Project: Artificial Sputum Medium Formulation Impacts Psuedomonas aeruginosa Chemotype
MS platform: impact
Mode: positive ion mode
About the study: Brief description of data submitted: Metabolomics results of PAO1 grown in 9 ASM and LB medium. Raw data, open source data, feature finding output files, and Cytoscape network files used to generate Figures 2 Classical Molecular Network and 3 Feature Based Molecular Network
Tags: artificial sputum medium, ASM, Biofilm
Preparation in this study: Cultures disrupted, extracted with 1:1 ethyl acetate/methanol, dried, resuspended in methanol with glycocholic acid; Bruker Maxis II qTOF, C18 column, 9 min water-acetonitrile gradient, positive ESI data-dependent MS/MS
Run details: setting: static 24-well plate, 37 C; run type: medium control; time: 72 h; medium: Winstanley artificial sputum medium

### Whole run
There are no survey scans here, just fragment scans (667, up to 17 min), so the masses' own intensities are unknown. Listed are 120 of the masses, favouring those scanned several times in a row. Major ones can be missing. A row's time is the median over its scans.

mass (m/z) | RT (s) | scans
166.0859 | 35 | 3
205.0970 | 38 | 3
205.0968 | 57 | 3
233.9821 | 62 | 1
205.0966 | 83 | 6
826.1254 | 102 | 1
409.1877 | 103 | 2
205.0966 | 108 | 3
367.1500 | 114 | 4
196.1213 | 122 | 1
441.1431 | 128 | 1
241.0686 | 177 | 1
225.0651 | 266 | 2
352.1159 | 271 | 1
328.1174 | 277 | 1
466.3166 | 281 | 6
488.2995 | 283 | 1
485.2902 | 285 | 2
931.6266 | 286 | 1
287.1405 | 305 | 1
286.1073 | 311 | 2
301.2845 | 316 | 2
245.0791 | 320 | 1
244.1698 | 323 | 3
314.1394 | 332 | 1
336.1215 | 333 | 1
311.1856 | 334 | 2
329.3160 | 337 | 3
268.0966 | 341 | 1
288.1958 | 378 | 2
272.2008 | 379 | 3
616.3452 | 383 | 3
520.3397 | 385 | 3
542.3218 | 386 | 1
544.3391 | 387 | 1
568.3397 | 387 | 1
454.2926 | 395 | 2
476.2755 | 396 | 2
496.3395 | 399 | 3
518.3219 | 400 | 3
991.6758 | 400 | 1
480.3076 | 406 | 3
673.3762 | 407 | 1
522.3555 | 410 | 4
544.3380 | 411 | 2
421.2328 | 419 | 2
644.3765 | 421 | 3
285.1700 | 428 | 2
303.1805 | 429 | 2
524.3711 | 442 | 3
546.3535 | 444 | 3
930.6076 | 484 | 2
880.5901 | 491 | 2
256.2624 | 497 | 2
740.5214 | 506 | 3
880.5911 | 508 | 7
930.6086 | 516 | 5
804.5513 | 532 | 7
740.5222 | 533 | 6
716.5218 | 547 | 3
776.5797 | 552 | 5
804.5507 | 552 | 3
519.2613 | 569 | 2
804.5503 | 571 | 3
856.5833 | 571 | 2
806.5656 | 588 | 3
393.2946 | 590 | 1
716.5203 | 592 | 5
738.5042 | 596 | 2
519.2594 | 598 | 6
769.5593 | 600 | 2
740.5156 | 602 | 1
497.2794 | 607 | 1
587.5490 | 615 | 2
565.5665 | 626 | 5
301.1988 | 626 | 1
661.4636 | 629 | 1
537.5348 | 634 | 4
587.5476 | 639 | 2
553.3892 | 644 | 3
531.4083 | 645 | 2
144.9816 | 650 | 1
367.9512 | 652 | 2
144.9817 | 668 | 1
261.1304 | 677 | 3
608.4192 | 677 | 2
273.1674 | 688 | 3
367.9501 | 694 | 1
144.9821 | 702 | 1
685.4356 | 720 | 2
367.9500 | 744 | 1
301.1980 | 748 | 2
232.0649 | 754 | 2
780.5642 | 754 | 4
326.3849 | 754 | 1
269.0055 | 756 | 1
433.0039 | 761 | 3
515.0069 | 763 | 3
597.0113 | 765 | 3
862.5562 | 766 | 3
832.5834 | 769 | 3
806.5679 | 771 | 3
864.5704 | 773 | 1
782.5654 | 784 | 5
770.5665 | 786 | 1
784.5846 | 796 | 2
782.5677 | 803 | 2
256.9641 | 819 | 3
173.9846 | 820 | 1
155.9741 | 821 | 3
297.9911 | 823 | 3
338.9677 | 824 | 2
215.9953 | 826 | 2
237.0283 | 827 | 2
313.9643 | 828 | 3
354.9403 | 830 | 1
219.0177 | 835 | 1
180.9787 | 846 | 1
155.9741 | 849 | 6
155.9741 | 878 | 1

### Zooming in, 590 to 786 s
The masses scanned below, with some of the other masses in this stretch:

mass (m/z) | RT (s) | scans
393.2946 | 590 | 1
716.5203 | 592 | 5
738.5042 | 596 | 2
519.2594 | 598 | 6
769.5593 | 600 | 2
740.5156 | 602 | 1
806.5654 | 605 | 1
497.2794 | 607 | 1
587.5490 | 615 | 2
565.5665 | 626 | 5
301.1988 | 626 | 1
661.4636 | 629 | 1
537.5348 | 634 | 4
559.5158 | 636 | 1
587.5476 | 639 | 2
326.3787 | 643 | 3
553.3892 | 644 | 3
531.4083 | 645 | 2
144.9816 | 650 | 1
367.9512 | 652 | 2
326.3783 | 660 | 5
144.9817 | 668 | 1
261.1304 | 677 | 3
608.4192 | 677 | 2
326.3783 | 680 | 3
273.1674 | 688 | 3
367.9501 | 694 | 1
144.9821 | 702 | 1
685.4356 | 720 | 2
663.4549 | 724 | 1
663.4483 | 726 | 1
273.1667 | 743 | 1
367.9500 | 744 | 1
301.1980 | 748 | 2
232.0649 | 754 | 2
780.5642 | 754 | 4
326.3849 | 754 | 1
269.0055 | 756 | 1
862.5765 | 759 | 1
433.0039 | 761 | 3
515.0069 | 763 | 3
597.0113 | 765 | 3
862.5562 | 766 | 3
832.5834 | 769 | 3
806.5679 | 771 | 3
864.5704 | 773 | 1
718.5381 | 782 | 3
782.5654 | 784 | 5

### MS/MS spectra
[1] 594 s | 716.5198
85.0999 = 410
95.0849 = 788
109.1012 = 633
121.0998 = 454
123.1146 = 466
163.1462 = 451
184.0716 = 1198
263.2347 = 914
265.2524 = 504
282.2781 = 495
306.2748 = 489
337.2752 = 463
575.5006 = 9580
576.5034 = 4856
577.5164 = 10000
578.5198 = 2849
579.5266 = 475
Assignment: Composition C39H75NO8P+; not identified further. Likely class: Glycerophospholipids.
Peak assignments: 85.0999 C6H13+; 95.0849 C7H11+; 109.1012 C8H13+; 121.0998 C9H13+; 265.2524 C18H33O+; 282.2781 C18H36NO+; 575.5006 C37H67O4+ (C2H8NO4P lost); 577.5164 C37H69O4+ (C2H6NO4P lost)

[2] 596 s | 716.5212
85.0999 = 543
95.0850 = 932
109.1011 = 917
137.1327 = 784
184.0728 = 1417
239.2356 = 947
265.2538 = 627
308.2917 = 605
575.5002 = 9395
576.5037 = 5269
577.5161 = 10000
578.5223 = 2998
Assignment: Composition C39H75NO8P+; not identified further. Likely class: Glycerophospholipids.
Peak assignments: 85.0999 C6H13+; 95.0850 C7H11+; 109.1011 C8H13+; 137.1327 C10H17+; 184.0728 C5H15NO4P+; 239.2356 C16H31O+; 575.5002 C37H67O4+ (C2H8NO4P lost); 577.5161 C37H69O4+ (C2H6NO4P lost)

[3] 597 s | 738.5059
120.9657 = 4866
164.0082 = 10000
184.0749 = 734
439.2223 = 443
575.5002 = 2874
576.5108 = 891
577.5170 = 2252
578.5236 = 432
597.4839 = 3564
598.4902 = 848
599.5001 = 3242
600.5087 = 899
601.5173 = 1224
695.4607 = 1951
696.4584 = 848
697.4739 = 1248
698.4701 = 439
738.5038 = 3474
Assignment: Composition C39H74NNaO8P+; not identified further. Likely class: Glycerophospholipids.
Peak assignments: 164.0082 C2H8NNaO4P+; 184.0749 C12H10NO+; 439.2223 C21H37NaO6P+; 599.5001 C37H68NaO4+ (C2H6NO4P lost); 695.4607 C37H69NaO8P+ (C2H5N lost); 696.4584 C36H68NNaO8P+ (C3H6 lost); 697.4739 C37H71NaO8P+ (C2H3N lost); 738.5038 precursor

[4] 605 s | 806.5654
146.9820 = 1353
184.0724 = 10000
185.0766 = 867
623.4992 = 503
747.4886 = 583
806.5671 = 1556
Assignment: Ion C46H81NO8P+, likely [M+H]+ of C46H80NO8P; structure open. Likely class: Glycerophospholipids.
Peak assignments: 184.0724 C5H15NO4P+; 806.5671 precursor

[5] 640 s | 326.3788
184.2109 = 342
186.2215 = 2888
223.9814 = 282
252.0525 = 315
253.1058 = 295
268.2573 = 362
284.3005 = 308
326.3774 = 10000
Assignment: Tentatively Didecyl-dimethylammonium, CCCCCCCCCC[N+](C)(C)CCCCCCCCCC or a related isomer (C22H48N, [M]+).
Peak assignments: 186.2215 C12H28N+ (C10H20 lost); 326.3774 precursor

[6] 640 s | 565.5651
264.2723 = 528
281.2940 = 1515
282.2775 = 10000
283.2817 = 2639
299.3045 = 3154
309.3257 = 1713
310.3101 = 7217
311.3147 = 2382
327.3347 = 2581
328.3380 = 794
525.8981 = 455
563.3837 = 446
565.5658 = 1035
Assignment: [M+H]+ of C36H72N2O2; probably N-[2-(hexadecanoylamino)ethyl]octadecanamide, CCCCCCCCCCCCCCCCCC(=O)NCCNC(=O)CCCCCCCCCCCCCCC or a near isomer.
Peak assignments: 281.2940 C18H37N2+; 282.2775 C18H36NO+; 299.3045 C18H39N2O+; 309.3257 C20H41N2+; 310.3101 C20H40NO+; 327.3347 C20H43N2O+; 565.5658 precursor

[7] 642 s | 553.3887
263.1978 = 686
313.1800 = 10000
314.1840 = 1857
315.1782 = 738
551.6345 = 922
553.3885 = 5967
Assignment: Ion C30H58NaO5S+, likely [M+Na]+ of C30H58O5S; structure open.
Peak assignments: 263.1978 C15H28NaO2+; 313.1800 C15H30NaO3S+; 553.3885 precursor
Structure candidates for C30H58O5S [M+Na]+, most likely first: Didodecyl 3,3'-sulphinylbispropionate, CCCCCCCCCCCCOC(=O)CC[S+]([O-])CCC(=O)OCCCCCCCCCCCC: 0.37; other: 0.63

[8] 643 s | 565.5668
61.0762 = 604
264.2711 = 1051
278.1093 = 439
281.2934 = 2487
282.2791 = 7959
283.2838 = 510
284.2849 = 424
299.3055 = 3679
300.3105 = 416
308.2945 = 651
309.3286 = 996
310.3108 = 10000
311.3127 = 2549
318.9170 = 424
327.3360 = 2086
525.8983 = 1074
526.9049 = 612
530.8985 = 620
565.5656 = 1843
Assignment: [M+H]+ of C36H72N2O2; probably N-[2-(hexadecanoylamino)ethyl]octadecanamide, CCCCCCCCCCCCCCCCCC(=O)NCCNC(=O)CCCCCCCCCCCCCCC or a near isomer.
Peak assignments: 61.0762 C2H9N2+; 281.2934 C18H37N2+; 282.2791 C18H36NO+; 299.3055 C18H39N2O+; 308.2945 C20H38NO+; 310.3108 C20H40NO+; 327.3360 C20H43N2O+; 565.5656 precursor

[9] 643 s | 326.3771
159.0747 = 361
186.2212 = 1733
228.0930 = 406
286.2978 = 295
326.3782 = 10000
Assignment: Tentatively Didecyl-dimethylammonium, CCCCCCCCCC[N+](C)(C)CCCCCCCCCC or a related isomer (C22H48N, [M]+). Likely class: Organonitrogen compounds.
Peak assignments: 186.2212 C12H28N+ (C10H20 lost); 326.3782 precursor

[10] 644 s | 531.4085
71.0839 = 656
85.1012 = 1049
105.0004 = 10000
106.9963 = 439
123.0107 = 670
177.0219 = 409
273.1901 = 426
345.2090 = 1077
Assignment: Appears at about the same time as scan 7, and together they fit one molecule, C30H58O5S, as [M+Na]+ there and [M+H]+ here. The ion is then C30H59O5S+.
Peak assignments: 85.1012 C6H13+; 105.0004 C3H5O2S+; 106.9963 C2H3O5+; 123.0107 C3H7O3S+; 177.0219 C6H9O4S+; 345.2090 C18H33O4S+ (C12H26O lost)
Structure candidates for C30H58O5S [M+H]+, most likely first: Didodecyl 3,3'-sulphinylbispropionate, CCCCCCCCCCCCOC(=O)CC[S+]([O-])CCC(=O)OCCCCCCCCCCCC: 0.44; CCCCCCCCCCCCOC(=O)CCSCCC(=O)OCCCCCCC(O)CCCCC: 0.04; CCCCCCCCCCCCOC(=O)CCSCC(O)C(=O)OCCCCCCCCCCCC: 0.03; CCCCCCCCCCCCOC(=O)CCSCCC(=O)OCCCCCCCCCCCCO (in silico): 0.03; other: 0.46

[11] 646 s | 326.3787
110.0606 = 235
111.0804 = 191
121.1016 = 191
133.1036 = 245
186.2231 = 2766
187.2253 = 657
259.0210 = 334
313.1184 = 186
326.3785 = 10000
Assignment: Composition C22H48N+; not identified further. This scan alone may not settle the call.

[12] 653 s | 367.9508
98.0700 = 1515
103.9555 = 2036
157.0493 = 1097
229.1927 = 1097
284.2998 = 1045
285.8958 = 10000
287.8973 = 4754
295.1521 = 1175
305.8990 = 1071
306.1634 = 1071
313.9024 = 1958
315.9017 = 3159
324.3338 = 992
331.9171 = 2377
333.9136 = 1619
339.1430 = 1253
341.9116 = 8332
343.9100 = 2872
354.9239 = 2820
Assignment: Reads as inorganic or metal-containing ion.

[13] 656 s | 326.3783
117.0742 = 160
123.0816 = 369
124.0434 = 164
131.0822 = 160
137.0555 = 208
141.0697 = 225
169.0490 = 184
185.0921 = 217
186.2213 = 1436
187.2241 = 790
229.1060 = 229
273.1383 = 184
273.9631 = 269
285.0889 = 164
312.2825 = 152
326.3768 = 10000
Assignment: Tentatively Didecyl-dimethylammonium, CCCCCCCCCC[N+](C)(C)CCCCCCCCCC or a related isomer (C22H48N, [M]+).

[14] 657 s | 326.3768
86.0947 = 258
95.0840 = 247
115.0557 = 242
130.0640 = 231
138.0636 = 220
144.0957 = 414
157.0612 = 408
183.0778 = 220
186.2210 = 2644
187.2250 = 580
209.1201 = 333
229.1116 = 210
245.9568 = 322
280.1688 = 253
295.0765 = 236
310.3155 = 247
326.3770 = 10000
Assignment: Tentatively Didecyl-dimethylammonium, CCCCCCCCCC[N+](C)(C)CCCCCCCCCC or a related isomer (C22H48N, [M]+). Likely class: Organonitrogen compounds.
Peak assignments: 186.2210 C12H28N+ (C10H20 lost); 326.3770 precursor
Structure candidates for C22H48N [M]+, most likely first: Didecyl-dimethylammonium, CCCCCCCCCC[N+](C)(C)CCCCCCCCCC: 0.34; other: 0.66

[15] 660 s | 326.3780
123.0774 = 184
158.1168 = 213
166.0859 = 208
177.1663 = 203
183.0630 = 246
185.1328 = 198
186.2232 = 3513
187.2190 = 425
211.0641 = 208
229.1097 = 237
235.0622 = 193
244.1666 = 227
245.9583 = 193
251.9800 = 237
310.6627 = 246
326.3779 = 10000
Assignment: Tentative composition C22H48N+.

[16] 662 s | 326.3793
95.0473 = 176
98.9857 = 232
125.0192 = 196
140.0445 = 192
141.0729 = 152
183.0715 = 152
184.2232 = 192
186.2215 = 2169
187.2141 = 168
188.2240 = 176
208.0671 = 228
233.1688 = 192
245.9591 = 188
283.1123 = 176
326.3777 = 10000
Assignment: Tentatively Didecyl-dimethylammonium, CCCCCCCCCC[N+](C)(C)CCCCCCCCCC or a related isomer (C22H48N, [M]+). Likely class: Organonitrogen compounds. This scan alone may not settle the call.
Peak assignments: 186.2215 C12H28N+ (C10H20 lost); 326.3777 precursor
Structure candidates for C22H48N [M]+, most likely first: Didecyl-dimethylammonium, CCCCCCCCCC[N+](C)(C)CCCCCCCCCC: 0.30; decyl-dimethyl-(8-methylnonyl)azanium, CCCCCCCCCC[N+](C)(C)CCCCCCCC(C)C: 0.04; other: 0.66

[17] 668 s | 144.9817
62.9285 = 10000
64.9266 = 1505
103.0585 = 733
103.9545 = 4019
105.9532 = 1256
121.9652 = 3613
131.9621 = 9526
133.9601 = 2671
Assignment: Reads as inorganic or metal-containing ion.

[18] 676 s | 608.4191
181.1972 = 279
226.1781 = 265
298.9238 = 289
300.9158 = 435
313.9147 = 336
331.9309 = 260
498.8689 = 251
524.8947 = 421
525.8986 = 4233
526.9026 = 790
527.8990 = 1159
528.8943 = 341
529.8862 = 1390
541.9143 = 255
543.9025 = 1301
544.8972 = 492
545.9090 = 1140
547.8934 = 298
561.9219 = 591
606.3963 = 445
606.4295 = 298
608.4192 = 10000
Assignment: Tentative composition C36H60NNaO3P+. Another ion of the same compound would help confirm this.

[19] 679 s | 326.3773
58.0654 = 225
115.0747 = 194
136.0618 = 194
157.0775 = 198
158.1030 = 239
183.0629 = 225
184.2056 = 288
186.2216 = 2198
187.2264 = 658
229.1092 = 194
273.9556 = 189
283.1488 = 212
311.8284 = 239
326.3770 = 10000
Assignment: Tentatively Didecyl-dimethylammonium, CCCCCCCCCC[N+](C)(C)CCCCCCCCCC or a related isomer (C22H48N, [M]+). Likely class: Organonitrogen compounds. This scan alone may not settle the call.
Peak assignments: 58.0654 C3H8N+; 184.2056 C12H26N+ (C10H22 lost); 186.2216 C12H28N+ (C10H20 lost); 326.3770 precursor

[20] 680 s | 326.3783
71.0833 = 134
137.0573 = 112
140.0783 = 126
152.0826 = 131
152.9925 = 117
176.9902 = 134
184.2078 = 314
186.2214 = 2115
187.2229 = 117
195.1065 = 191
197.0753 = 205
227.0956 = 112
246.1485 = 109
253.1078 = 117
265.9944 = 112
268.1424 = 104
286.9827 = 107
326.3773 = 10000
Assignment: [M]+ of C22H48N; probably Didecyl-dimethylammonium, CCCCCCCCCC[N+](C)(C)CCCCCCCCCC or a near isomer. Likely class: Organonitrogen compounds.
Peak assignments: 186.2214 C12H28N+ (C10H20 lost); 326.3773 precursor
Structure candidates for C22H48N [M]+, most likely first: Didecyl-dimethylammonium, CCCCCCCCCC[N+](C)(C)CCCCCCCCCC: 0.45; decyl-dimethyl-(8-methylnonyl)azanium, CCCCCCCCCC[N+](C)(C)CCCCCCCC(C)C: 0.04; other: 0.51

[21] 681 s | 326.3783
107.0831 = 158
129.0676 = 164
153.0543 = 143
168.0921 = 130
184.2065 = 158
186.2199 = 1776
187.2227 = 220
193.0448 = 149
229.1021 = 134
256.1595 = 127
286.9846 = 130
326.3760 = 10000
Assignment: Tentatively Didecyl-dimethylammonium, CCCCCCCCCC[N+](C)(C)CCCCCCCCCC or a related isomer (C22H48N, [M]+).

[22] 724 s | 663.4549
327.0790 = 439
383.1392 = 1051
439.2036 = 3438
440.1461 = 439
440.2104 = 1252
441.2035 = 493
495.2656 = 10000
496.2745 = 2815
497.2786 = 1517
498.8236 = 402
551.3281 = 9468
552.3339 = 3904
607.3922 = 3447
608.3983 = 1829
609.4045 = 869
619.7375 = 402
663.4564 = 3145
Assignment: Putatively Tris(2,4-di-tert-butylphenyl)phosphate (C42H63O4P, [M+H]+): CC(C)(C)c1ccc(OP(=O)(Oc2ccc(C(C)(C)C)cc2C(C)(C)C)Oc2ccc(C(C)(C)C)cc2C(C)(C)C)c(C(C)(C)C)c1. Belongs to Organic phosphoric acids and derivatives.
Peak assignments: 383.1392 C22H24O4P+; 439.2036 C26H32O4P+; 440.2104 C26H33O4P+•; 495.2656 C30H40O4P+ (C12H24 lost); 497.2786 C30H42O4P+ (C12H22 lost); 551.3281 C34H48O4P+ (C8H16 lost); 608.3983 C38H57O4P+•; 663.4564 precursor

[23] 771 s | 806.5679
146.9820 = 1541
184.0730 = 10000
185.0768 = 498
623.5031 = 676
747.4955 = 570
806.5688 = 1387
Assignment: Ion C46H81NO8P+, likely [M+H]+ of C46H80NO8P; structure open. Likely class: Glycerophospholipids.
Peak assignments: 184.0730 C5H15NO4P+; 623.5031 C41H67O4+ (C5H14NO4P lost); 747.4955 C43H72O8P+ (C3H9N lost); 806.5688 precursor

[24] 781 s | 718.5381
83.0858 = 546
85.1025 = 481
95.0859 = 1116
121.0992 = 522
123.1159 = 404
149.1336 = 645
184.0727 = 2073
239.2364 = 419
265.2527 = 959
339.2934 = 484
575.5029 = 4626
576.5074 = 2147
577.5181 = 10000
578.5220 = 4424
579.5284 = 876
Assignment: Composition C39H77NO8P+; not identified further. Likely class: Glycerophospholipids.
Peak assignments: 83.0858 C6H11+; 95.0859 C7H11+; 123.1159 C9H15+; 184.0727 C5H15NO4P+; 239.2364 C16H31O+; 265.2527 C18H33O+; 575.5029 C37H67O4+; 577.5181 C37H69O4+ (C2H8NO4P lost)

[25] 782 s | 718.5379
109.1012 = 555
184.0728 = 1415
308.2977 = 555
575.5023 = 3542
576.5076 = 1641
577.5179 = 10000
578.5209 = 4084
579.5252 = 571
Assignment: Composition C39H77NO8P+; not identified further. Likely class: Glycerophospholipids.
Peak assignments: 109.1012 C8H13+; 184.0728 C5H15NO4P+; 575.5023 C37H67O4+; 577.5179 C37H69O4+ (C2H8NO4P lost)

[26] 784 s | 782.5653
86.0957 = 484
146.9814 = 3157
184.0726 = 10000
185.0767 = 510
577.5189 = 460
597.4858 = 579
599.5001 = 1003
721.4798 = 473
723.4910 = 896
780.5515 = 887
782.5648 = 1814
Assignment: Composition C42H82NNaO8P+; not identified further. Likely class: Glycerophospholipids.
Peak assignments: 86.0957 C5H12N+; 146.9814 C2H5NaO4P+; 577.5189 C37H69O4+; 723.4910 C39H73NaO8P+ (C3H9N lost); 782.5648 precursor

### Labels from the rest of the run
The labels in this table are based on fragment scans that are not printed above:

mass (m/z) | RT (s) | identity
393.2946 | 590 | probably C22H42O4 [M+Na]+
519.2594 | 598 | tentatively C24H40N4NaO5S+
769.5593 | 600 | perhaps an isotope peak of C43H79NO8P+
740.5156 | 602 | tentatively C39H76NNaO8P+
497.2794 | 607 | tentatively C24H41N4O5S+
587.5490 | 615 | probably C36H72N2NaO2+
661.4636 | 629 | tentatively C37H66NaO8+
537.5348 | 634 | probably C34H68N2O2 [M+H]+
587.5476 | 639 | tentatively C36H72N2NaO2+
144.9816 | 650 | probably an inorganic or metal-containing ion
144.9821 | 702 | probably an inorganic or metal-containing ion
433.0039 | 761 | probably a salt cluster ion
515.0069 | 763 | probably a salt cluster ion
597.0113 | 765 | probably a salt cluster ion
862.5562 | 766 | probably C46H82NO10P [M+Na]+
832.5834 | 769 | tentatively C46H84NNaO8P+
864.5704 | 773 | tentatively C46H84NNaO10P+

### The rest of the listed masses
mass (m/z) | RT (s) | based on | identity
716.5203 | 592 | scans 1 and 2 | C39H75NO8P+
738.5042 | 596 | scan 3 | C39H74NNaO8P+
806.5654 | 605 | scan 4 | probably C46H80NO8P [M+H]+
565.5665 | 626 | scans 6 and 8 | likely N-[2-(hexadecanoylamino)ethyl]octadecanamide or an isomer, C36H72N2O2 [M+H]+, usually a lab contaminant
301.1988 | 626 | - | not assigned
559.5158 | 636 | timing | probably [M+Na]+ of the molecule that gives 537.5348 (C34H68N2O2)
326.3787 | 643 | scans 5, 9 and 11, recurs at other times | tentatively Didecyl-dimethylammonium or an isomer, C22H48N [M]+, usually a lab contaminant (perhaps background, or a peak's tail)
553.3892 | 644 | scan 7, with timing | probably [M+Na]+ of the molecule that gives 531.4083 (C30H58O5S)
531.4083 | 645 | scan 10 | probably C30H58O5S [M+H]+
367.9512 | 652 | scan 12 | probably an inorganic or metal-containing ion
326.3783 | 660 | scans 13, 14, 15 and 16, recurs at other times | tentatively Didecyl-dimethylammonium or an isomer, C22H48N [M]+, usually a lab contaminant (perhaps background, or a peak's tail)
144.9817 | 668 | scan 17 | probably an inorganic or metal-containing ion
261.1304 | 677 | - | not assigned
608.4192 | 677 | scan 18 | tentatively C36H60NNaO3P+
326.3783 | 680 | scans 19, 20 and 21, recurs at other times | likely Didecyl-dimethylammonium or an isomer, C22H48N [M]+, usually a lab contaminant (perhaps background, or a peak's tail)
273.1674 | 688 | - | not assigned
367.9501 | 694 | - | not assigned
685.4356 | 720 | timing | probably [M+Na]+ of the molecule that gives 663.4549 (putatively Tris(2,4-di-tert-butylphenyl)phosphate), usually a lab contaminant
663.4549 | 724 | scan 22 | putatively Tris(2,4-di-tert-butylphenyl)phosphate, C42H63O4P [M+H]+, usually a lab contaminant
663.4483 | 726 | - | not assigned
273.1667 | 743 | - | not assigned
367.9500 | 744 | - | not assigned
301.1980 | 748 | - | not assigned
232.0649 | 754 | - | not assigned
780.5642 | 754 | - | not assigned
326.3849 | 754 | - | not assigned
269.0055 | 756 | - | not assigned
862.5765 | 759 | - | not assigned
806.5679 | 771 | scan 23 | probably C46H80NO8P [M+H]+
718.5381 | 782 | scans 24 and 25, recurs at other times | C39H77NO8P+ (perhaps background, or a peak's tail)
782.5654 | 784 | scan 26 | C42H82NNaO8P+

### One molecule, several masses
- At 634 s, 2 masses probably come from one molecule, C34H68N2O2: 537.5348 [M+H]+ and 559.5158 [M+Na]+.
- At 645 s, 2 masses probably come from one molecule, C30H58O5S: 531.4083 [M+H]+ and 553.3892 [M+Na]+.
- At 724 s, 2 masses probably come from one molecule, putatively Tris(2,4-di-tert-butylphenyl)phosphate (C42H63O4P), usually a lab contaminant: 663.4549 [M+H]+ and 685.4356 [M+Na]+.